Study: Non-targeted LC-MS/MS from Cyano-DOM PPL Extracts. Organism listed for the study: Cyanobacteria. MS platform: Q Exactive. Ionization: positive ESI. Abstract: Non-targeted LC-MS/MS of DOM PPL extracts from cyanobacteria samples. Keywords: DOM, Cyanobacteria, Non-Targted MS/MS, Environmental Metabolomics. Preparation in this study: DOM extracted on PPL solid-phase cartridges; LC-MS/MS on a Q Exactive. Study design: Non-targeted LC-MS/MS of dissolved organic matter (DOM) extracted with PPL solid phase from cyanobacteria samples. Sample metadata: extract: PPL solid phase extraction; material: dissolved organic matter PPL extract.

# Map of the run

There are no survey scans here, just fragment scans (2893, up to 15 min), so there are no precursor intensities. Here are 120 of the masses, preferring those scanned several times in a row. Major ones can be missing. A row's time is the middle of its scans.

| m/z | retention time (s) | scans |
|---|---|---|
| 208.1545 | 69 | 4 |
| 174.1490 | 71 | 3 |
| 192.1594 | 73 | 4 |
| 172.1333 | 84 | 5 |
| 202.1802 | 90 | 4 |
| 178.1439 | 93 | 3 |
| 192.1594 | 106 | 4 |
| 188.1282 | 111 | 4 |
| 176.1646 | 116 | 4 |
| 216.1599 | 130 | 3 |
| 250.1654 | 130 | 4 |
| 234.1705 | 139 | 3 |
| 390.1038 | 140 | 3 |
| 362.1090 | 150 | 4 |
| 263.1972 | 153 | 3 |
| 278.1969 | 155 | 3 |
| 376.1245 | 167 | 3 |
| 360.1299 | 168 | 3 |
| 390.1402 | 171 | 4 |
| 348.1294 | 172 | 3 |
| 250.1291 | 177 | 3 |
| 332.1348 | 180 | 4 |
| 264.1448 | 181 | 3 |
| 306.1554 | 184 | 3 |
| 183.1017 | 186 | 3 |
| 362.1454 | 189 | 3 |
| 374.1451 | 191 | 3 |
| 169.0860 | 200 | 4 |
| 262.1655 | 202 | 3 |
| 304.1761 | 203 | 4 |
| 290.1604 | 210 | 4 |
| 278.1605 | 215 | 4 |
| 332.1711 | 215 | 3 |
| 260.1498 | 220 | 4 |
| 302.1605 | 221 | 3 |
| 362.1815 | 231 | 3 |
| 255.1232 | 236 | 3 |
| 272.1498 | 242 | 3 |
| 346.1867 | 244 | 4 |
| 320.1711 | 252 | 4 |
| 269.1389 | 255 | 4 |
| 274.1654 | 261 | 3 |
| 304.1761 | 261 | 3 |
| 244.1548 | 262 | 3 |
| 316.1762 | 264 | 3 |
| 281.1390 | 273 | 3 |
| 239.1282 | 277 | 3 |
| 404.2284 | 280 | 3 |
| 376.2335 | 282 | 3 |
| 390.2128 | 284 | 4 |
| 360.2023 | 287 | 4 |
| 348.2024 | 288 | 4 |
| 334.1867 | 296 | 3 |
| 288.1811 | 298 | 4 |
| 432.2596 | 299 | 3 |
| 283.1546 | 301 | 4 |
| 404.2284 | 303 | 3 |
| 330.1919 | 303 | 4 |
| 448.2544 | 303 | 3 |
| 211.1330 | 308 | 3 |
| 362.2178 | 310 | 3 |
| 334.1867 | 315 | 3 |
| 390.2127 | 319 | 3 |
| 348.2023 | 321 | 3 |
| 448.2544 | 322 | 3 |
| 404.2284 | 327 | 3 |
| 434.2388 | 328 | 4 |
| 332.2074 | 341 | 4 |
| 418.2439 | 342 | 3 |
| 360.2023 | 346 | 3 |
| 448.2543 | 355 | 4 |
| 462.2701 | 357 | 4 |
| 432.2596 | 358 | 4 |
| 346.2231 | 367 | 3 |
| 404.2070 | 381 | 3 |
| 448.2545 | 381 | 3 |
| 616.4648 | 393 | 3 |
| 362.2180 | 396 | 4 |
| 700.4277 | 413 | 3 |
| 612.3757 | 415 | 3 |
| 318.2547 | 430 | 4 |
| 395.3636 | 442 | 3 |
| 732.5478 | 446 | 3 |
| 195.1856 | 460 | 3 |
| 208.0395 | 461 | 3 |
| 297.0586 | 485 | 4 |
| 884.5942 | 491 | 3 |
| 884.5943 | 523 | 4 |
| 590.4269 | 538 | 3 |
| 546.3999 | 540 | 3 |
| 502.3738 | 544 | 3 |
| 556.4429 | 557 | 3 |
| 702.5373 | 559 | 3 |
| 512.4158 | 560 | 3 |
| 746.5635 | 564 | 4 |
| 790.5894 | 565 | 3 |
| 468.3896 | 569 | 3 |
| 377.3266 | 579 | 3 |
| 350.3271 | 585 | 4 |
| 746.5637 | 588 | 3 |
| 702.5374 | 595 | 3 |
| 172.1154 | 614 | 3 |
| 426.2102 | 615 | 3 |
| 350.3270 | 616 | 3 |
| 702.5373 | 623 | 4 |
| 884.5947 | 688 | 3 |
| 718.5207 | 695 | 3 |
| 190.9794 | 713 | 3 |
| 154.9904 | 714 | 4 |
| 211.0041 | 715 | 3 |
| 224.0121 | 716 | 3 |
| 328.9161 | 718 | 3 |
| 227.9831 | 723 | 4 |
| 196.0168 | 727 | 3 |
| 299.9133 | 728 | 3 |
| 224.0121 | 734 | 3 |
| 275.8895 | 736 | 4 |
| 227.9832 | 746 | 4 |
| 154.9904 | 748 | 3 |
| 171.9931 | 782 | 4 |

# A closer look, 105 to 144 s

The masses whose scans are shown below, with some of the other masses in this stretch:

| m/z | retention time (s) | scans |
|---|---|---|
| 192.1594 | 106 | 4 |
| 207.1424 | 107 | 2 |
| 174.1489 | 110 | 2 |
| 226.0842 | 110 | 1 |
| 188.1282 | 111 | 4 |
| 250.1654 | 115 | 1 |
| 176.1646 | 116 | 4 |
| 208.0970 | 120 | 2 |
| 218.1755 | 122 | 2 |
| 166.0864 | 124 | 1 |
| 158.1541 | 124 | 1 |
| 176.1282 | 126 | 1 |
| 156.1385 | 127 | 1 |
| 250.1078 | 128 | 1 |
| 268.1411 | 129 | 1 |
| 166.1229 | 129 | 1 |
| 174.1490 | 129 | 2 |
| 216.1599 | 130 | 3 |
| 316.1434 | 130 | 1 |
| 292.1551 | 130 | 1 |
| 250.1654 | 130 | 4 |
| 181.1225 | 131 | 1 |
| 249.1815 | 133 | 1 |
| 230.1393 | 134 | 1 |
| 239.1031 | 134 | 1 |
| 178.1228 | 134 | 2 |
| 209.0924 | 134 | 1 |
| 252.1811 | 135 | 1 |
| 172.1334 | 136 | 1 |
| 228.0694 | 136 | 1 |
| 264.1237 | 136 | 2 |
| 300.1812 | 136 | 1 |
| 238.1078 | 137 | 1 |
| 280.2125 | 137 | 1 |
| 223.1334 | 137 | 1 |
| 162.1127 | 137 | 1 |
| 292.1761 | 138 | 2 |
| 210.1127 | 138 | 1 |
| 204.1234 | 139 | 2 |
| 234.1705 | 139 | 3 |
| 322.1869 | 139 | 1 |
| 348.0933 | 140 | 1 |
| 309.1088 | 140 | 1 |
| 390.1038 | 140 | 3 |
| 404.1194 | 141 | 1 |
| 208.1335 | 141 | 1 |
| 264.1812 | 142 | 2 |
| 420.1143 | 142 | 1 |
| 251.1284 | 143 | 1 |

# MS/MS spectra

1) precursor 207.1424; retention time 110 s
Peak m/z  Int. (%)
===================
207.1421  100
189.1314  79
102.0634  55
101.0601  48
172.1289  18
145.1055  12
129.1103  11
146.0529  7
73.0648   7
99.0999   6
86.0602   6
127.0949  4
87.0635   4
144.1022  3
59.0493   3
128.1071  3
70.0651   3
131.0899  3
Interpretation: Ion formula C9H20NO4+; adduct and structure open. What was isolated is the M+1 isotope of that ion.

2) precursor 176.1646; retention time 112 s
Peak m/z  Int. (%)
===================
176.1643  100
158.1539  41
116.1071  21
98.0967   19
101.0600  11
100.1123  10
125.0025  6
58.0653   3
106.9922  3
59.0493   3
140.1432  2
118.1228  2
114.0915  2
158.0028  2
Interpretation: Likely formula C9H21NO2 ([M+H]+, ion C9H22NO2+). (p = 0.99).
Fragment ions:
  58.0653 = C3H8N+
  59.0493 = C3H7O+
  98.0967 = C6H12N+
  100.1123 = C6H14N+
  114.0915 = C6H12NO+
  116.1071 = C6H14NO+
  118.1228 = C6H16NO+
  140.1432 = C9H18N+
  158.1539 = C9H20NO+
  176.1643 = C9H22NO2+ (precursor)
Ranked candidates for C9H21NO2 [M+H]+:
  1-[2-hydroxypropyl(propyl)amino]propan-2-ol, CCCN(CC(C)O)CC(C)O: 13%
  other: 87%

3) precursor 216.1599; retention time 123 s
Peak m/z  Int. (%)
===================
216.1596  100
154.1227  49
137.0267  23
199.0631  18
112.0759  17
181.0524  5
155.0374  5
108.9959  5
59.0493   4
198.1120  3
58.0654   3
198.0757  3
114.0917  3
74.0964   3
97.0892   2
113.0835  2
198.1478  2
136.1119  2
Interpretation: Likely formula C11H21NO3 ([M+H]+, ion C11H22NO3+). (p = 0.94).
Fragment ions:
  58.0654 = C3H8N+
  59.0493 = C3H7O+
  74.0964 = C4H12N+
  112.0759 = C6H10NO+
  114.0917 = C6H12NO+
  136.1119 = C9H14N+
  154.1227 = C9H16NO+
  216.1596 = C11H22NO3+ (precursor)

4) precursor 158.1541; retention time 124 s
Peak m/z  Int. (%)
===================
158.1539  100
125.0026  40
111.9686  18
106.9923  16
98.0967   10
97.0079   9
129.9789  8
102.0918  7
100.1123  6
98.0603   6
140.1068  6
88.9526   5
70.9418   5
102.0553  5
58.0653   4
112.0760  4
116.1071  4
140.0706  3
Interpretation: Likely formula C9H19NO ([M+H]+, ion C9H20NO+).

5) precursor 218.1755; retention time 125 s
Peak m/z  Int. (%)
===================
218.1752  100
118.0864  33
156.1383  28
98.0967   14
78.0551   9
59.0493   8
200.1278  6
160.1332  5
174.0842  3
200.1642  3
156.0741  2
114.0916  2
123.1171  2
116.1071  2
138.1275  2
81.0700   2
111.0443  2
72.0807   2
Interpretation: Ion formula C11H24NO3+; adduct and structure open. (p = 1.00).
Fragment ions:
  59.0493 = C3H7O+
  72.0807 = C4H10N+
  78.0551 = C2H8NO2+
  81.0700 = C6H9+
  98.0967 = C6H12N+
  111.0443 = C6H7O2+
  114.0916 = C6H12NO+
  116.1071 = C6H14NO+
  118.0864 = C5H12NO2+
  123.1171 = C9H15+
  138.1275 = C9H16N+
  156.1383 = C9H18NO+
  160.1332 = C8H18NO2+
  200.1642 = C11H22NO2+
  218.1752 = C11H24NO3+ (precursor)

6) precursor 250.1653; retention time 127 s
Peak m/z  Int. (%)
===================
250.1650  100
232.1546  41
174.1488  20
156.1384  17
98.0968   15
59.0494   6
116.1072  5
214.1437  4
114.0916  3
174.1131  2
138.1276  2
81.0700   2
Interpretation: Likely formula C11H23NO5 ([M+H]+, ion C11H24NO5+). (p = 0.88).
Fragment ions:
  59.0494 = C3H7O+
  81.0700 = C6H9+
  98.0968 = C6H12N+
  114.0916 = C6H12NO+
  116.1072 = C6H14NO+
  138.1276 = C9H16N+
  156.1384 = C9H18NO+
  174.1131 = C8H16NO3+
  174.1488 = C9H20NO2+
  214.1437 = C11H20NO3+
  232.1546 = C11H22NO4+
  250.1650 = C11H24NO5+ (precursor)

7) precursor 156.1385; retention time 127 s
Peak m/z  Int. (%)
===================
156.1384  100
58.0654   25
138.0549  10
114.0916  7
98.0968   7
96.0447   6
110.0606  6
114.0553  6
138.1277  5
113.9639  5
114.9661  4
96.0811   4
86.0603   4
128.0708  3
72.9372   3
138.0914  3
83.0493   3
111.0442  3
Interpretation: Ion formula C9H18NO+; adduct and structure open. May be an in-source fragment. (p = 0.99).
Fragment ions:
  58.0654 = C3H8N+
  83.0493 = C5H7O+
  86.0603 = C4H8NO+
  96.0811 = C6H10N+
  98.0968 = C6H12N+
  114.0916 = C6H12NO+
  138.1277 = C9H16N+
  156.1384 = C9H18NO+ (precursor)

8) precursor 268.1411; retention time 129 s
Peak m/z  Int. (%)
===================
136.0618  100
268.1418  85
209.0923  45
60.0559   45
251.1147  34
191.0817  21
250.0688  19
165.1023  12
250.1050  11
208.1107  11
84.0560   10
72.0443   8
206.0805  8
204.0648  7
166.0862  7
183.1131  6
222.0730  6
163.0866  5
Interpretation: Best ion formula, uncertain: C11H18N5O3+. (p = 0.81).
Fragment ions:
  72.0443 = C3H6NO+
  84.0560 = C3H6N3+
  136.0618 = C5H6N5+
  163.0866 = C9H11N2O+
  165.1023 = C9H13N2O+
  166.0862 = C9H12NO2+
  183.1131 = C9H15N2O2+
  191.0817 = C10H11N2O2+
  209.0923 = C10H13N2O3+
  250.1050 = C11H14N4O3+•
  251.1147 = C11H15N4O3+
  268.1418 = C11H18N5O3+ (precursor)

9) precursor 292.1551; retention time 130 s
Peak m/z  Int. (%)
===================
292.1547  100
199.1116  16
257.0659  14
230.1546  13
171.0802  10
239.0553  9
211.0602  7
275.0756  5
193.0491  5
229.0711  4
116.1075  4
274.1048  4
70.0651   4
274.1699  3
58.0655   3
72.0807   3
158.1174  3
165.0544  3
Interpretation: Likely formula C16H21NO4 ([M+H]+, ion C16H22NO4+). (p = 0.81).
Fragment ions:
  58.0655 = C3H8N+
  70.0651 = C4H8N+
  72.0807 = C4H10N+
  116.1075 = C6H14NO+
  158.1174 = C8H16NO2+
  165.0544 = C9H9O3+
  171.0802 = C12H11O+
  193.0491 = C10H9O4+
  199.1116 = C14H15O+
  230.1546 = C15H20NO+
  292.1547 = C16H22NO4+ (precursor)

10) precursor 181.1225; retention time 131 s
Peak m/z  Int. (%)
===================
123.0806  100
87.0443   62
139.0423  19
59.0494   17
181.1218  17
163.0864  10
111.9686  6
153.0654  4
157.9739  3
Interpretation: Likely formula C11H16O2 ([M+H]+, ion C11H17O2+). (p = 0.83).
Fragment ions:
  59.0494 = C3H7O+
  87.0443 = C4H7O2+
  123.0806 = C8H11O+
  181.1218 = C11H17O2+ (precursor)

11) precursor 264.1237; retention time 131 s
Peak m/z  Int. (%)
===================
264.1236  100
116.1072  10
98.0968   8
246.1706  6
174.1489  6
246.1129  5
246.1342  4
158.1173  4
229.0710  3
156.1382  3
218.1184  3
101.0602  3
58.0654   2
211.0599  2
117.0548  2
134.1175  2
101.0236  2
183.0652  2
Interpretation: Ion formula C14H18NO4+; adduct and structure open. (p = 0.98).
Fragment ions:
  58.0654 = C3H8N+
  98.0968 = C6H12N+
  101.0236 = C4H5O3+
  101.0602 = C5H9O2+
  116.1072 = C6H14NO+
  117.0548 = C5H9O3+
  183.0652 = C9H11O4+
  218.1184 = C13H16NO2+
  246.1129 = C14H16NO3+
  264.1236 = C14H18NO4+ (precursor)

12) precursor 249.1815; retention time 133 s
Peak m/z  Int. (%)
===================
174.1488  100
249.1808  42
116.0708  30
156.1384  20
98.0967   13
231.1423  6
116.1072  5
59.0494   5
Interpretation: Likely formula C11H24N2O4 ([M+H]+, ion C11H25N2O4+). (p = 0.99).
Fragment ions:
  59.0494 = C3H7O+
  98.0967 = C6H12N+
  116.0708 = C5H10NO2+
  116.1072 = C6H14NO+
  156.1384 = C9H18NO+
  174.1488 = C9H20NO2+
  249.1808 = C11H25N2O4+ (precursor)

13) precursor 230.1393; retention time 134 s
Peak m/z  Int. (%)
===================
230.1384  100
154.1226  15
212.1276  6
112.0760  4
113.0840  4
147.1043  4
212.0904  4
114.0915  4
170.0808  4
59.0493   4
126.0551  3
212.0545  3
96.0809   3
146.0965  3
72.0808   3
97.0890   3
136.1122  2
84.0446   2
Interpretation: Ion formula C11H20NO4+; adduct and structure open. (p = 1.00).
Fragment ions:
  59.0493 = C3H7O+
  72.0808 = C4H10N+
  84.0446 = C4H6NO+
  96.0809 = C6H10N+
  112.0760 = C6H10NO+
  114.0915 = C6H12NO+
  126.0551 = C6H8NO2+
  136.1122 = C9H14N+
  146.0965 = C10H12N+
  147.1043 = C10H13N+•
  154.1226 = C9H16NO+
  170.0808 = C8H12NO3+
  212.1276 = C11H18NO3+
  230.1384 = C11H20NO4+ (precursor)

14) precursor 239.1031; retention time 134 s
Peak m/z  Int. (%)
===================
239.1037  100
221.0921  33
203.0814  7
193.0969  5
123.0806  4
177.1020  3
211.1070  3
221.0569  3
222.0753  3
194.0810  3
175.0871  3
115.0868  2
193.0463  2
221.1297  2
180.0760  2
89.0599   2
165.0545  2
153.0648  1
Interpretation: Likely formula C11H14N2O4 ([M+H]+, ion C11H15N2O4+). (p = 0.86).
Fragment ions:
  89.0599 = C4H9O2+
  115.0868 = C5H11N2O+
  123.0806 = C8H11O+
  165.0545 = C9H9O3+
  175.0871 = C10H11N2O+
  177.1020 = C10H13N2O+
  193.0969 = C10H13N2O2+
  194.0810 = C10H12NO3+
  203.0814 = C11H11N2O2+
  211.1070 = C10H15N2O3+
  221.0921 = C11H13N2O3+
  222.0753 = C11H12NO4+
  239.1037 = C11H15N2O4+ (precursor)

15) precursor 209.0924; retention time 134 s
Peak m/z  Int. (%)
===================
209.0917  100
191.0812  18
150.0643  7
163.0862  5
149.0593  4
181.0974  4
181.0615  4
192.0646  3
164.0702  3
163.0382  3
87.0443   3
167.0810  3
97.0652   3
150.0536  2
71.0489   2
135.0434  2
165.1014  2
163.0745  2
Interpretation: Ion formula C10H13N2O3+; adduct and structure open. (p = 0.95).
Fragment ions:
  71.0489 = C4H7O+
  87.0443 = C4H7O2+
  97.0652 = C6H9O+
  135.0434 = C8H7O2+
  149.0593 = C9H9O2+
  163.0382 = C9H7O3+
  163.0862 = C9H11N2O+
  164.0702 = C9H10NO2+
  167.0810 = C8H11N2O2+
  181.0615 = C8H9N2O3+
  181.0974 = C9H13N2O2+
  191.0812 = C10H11N2O2+
  209.0917 = C10H13N2O3+ (precursor)

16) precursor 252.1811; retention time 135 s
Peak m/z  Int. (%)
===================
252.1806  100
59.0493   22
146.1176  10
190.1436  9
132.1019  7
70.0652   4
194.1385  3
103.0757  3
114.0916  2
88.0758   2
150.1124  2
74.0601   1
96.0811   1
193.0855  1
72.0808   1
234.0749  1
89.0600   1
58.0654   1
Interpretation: Ion formula C11H26NO5+; adduct and structure open. (p = 0.97).
Fragment ions:
  59.0493 = C3H7O+
  70.0652 = C4H8N+
  72.0808 = C4H10N+
  74.0601 = C3H8NO+
  88.0758 = C4H10NO+
  96.0811 = C6H10N+
  103.0757 = C5H11O2+
  114.0916 = C6H12NO+
  132.1019 = C6H14NO2+
  146.1176 = C7H16NO2+
  150.1124 = C6H16NO3+
  190.1436 = C9H20NO3+
  194.1385 = C8H20NO4+
  252.1806 = C11H26NO5+ (precursor)

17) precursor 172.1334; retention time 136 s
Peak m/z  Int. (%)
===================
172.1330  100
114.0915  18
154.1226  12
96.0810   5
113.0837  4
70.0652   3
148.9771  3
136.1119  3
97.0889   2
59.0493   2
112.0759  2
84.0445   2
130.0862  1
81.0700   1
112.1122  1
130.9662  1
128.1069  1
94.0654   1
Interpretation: Ion formula C9H18NO2+; adduct and structure open. May be an in-source fragment. (p = 0.99).
Fragment ions:
  59.0493 = C3H7O+
  70.0652 = C4H8N+
  81.0700 = C6H9+
  84.0445 = C4H6NO+
  94.0654 = C6H8N+
  96.0810 = C6H10N+
  112.0759 = C6H10NO+
  112.1122 = C7H14N+
  114.0915 = C6H12NO+
  128.1069 = C7H14NO+
  130.0862 = C6H12NO2+
  136.1119 = C9H14N+
  154.1226 = C9H16NO+
  172.1330 = C9H18NO2+ (precursor)

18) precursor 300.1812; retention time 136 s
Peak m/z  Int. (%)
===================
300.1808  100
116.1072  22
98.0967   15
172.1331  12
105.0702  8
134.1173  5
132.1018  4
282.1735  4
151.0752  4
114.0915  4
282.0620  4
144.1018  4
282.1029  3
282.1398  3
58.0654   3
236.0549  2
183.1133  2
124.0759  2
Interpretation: Best ion formula, uncertain: C15H26NO5+. (p = 0.84).
Fragment ions:
  58.0654 = C3H8N+
  98.0967 = C6H12N+
  105.0702 = C8H9+
  114.0915 = C6H12NO+
  116.1072 = C6H14NO+
  124.0759 = C7H10NO+
  132.1018 = C6H14NO2+
  134.1173 = C6H16NO2+
  144.1018 = C7H14NO2+
  151.0752 = C9H11O2+
  172.1331 = C9H18NO2+
  300.1808 = C15H26NO5+ (precursor)

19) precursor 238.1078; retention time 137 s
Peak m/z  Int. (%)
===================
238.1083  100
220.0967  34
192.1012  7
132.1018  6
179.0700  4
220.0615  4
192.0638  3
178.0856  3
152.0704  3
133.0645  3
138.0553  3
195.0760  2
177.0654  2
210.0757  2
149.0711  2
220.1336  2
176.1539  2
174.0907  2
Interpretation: Likely formula C12H15NO4 ([M+H]+, ion C12H16NO4+). (p = 0.82).
Fragment ions:
  133.0645 = C9H9O+
  138.0553 = C7H8NO2+
  152.0704 = C8H10NO2+
  174.0907 = C11H12NO+
  178.0856 = C10H12NO2+
  179.0700 = C10H11O3+
  192.1012 = C11H14NO2+
  210.0757 = C10H12NO4+
  220.0967 = C12H14NO3+
  238.1083 = C12H16NO4+ (precursor)

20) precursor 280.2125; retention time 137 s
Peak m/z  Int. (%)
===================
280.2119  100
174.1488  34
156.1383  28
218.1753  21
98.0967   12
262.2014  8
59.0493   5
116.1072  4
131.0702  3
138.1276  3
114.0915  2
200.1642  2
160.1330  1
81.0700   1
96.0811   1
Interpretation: Ion formula C13H30NO5+; adduct and structure open. (p = 0.99).
Fragment ions:
  59.0493 = C3H7O+
  81.0700 = C6H9+
  98.0967 = C6H12N+
  114.0915 = C6H12NO+
  116.1072 = C6H14NO+
  131.0702 = C6H11O3+
  138.1276 = C9H16N+
  160.1330 = C8H18NO2+
  174.1488 = C9H20NO2+
  200.1642 = C11H22NO2+
  218.1753 = C11H24NO3+
  262.2014 = C13H28NO4+
  280.2119 = C13H30NO5+ (precursor)

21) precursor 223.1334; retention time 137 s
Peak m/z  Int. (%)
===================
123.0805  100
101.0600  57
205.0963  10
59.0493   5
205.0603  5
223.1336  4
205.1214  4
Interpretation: Best ion formula, uncertain: C13H19O3+. The call may need more than this one scan. (p = 0.76).
Fragment ions:
  59.0493 = C3H7O+
  101.0600 = C5H9O2+
  123.0805 = C8H11O+
  223.1336 = C13H19O3+ (precursor)

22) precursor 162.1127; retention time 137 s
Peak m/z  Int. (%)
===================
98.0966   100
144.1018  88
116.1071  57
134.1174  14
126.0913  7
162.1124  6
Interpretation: Ion formula C7H16NO3+; adduct and structure open. (p = 1.00).
Fragment ions:
  98.0966 = C6H12N+
  116.1071 = C6H14NO+
  126.0913 = C7H12NO+
  134.1174 = C6H16NO2+
  144.1018 = C7H14NO2+
  162.1124 = C7H16NO3+ (precursor)

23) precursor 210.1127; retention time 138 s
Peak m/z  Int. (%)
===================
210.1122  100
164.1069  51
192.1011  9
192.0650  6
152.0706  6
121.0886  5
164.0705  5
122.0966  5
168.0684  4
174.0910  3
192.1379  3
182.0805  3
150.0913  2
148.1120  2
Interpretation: Ion formula C11H16NO3+; adduct and structure open. (p = 1.00).
Fragment ions:
  121.0886 = C8H11N+•
  122.0966 = C8H12N+
  150.0913 = C9H12NO+
  152.0706 = C8H10NO2+
  164.0705 = C9H10NO2+
  164.1069 = C10H14NO+
  174.0910 = C11H12NO+
  182.0805 = C9H12NO3+
  192.1011 = C11H14NO2+
  210.1122 = C11H16NO3+ (precursor)

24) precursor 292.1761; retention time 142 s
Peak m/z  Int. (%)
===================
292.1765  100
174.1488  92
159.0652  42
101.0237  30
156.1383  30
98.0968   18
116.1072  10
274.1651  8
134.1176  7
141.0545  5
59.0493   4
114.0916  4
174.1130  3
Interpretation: Likely formula C13H25NO6 ([M+H]+, ion C13H26NO6+). (p = 0.91).
Fragment ions:
  59.0493 = C3H7O+
  98.0968 = C6H12N+
  101.0237 = C4H5O3+
  114.0916 = C6H12NO+
  116.1072 = C6H14NO+
  134.1176 = C6H16NO2+
  141.0545 = C7H9O3+
  156.1383 = C9H18NO+
  159.0652 = C7H11O4+
  174.1488 = C9H20NO2+
  274.1651 = C13H24NO5+
  292.1765 = C13H26NO6+ (precursor)

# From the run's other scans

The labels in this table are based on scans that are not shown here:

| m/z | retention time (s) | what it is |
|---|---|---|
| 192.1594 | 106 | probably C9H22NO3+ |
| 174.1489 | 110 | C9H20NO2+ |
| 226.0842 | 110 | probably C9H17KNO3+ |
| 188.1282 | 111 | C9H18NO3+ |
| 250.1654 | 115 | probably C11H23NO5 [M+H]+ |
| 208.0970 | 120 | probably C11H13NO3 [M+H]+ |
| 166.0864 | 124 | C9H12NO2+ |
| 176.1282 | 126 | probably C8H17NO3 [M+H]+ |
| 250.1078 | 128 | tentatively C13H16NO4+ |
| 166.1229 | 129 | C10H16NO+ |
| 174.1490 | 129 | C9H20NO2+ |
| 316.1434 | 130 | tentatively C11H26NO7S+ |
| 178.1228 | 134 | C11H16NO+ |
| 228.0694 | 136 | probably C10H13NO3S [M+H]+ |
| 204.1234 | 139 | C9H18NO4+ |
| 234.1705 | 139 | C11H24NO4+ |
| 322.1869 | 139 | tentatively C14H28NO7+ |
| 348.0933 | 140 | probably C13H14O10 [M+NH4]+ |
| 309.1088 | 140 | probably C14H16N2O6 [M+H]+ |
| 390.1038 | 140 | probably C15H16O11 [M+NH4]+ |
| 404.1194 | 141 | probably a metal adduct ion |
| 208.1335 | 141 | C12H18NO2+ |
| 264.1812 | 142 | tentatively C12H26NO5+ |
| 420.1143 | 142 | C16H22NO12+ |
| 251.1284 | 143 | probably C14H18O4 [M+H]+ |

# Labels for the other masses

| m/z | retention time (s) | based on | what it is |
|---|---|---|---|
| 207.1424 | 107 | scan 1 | perhaps an isotope peak of C9H20NO4+ |
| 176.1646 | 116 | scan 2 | probably C9H21NO2 [M+H]+ |
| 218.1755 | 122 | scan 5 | C11H24NO3+ |
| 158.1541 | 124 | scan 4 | probably C9H19NO [M+H]+ |
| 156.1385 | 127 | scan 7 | C9H18NO+ |
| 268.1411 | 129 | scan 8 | tentatively C11H18N5O3+ |
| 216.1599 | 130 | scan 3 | probably C11H21NO3 [M+H]+ |
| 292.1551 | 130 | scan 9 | probably C16H21NO4 [M+H]+ |
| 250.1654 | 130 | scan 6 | probably C11H23NO5 [M+H]+ |
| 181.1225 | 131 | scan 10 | probably C11H16O2 [M+H]+ |
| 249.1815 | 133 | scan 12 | probably C11H24N2O4 [M+H]+ |
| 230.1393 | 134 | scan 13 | C11H20NO4+ |
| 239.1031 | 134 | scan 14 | probably C11H14N2O4 [M+H]+ |
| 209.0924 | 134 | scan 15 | C10H13N2O3+ |
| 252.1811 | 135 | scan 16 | C11H26NO5+ |
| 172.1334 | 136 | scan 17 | C9H18NO2+ |
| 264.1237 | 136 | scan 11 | C14H18NO4+ |
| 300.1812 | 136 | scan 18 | tentatively C15H26NO5+ |
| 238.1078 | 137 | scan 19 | probably C12H15NO4 [M+H]+ |
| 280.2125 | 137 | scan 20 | C13H30NO5+ |
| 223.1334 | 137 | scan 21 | tentatively C13H19O3+ |
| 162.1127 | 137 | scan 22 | C7H16NO3+ |
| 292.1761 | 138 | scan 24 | probably C13H25NO6 [M+H]+ |
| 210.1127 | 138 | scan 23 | C11H16NO3+ |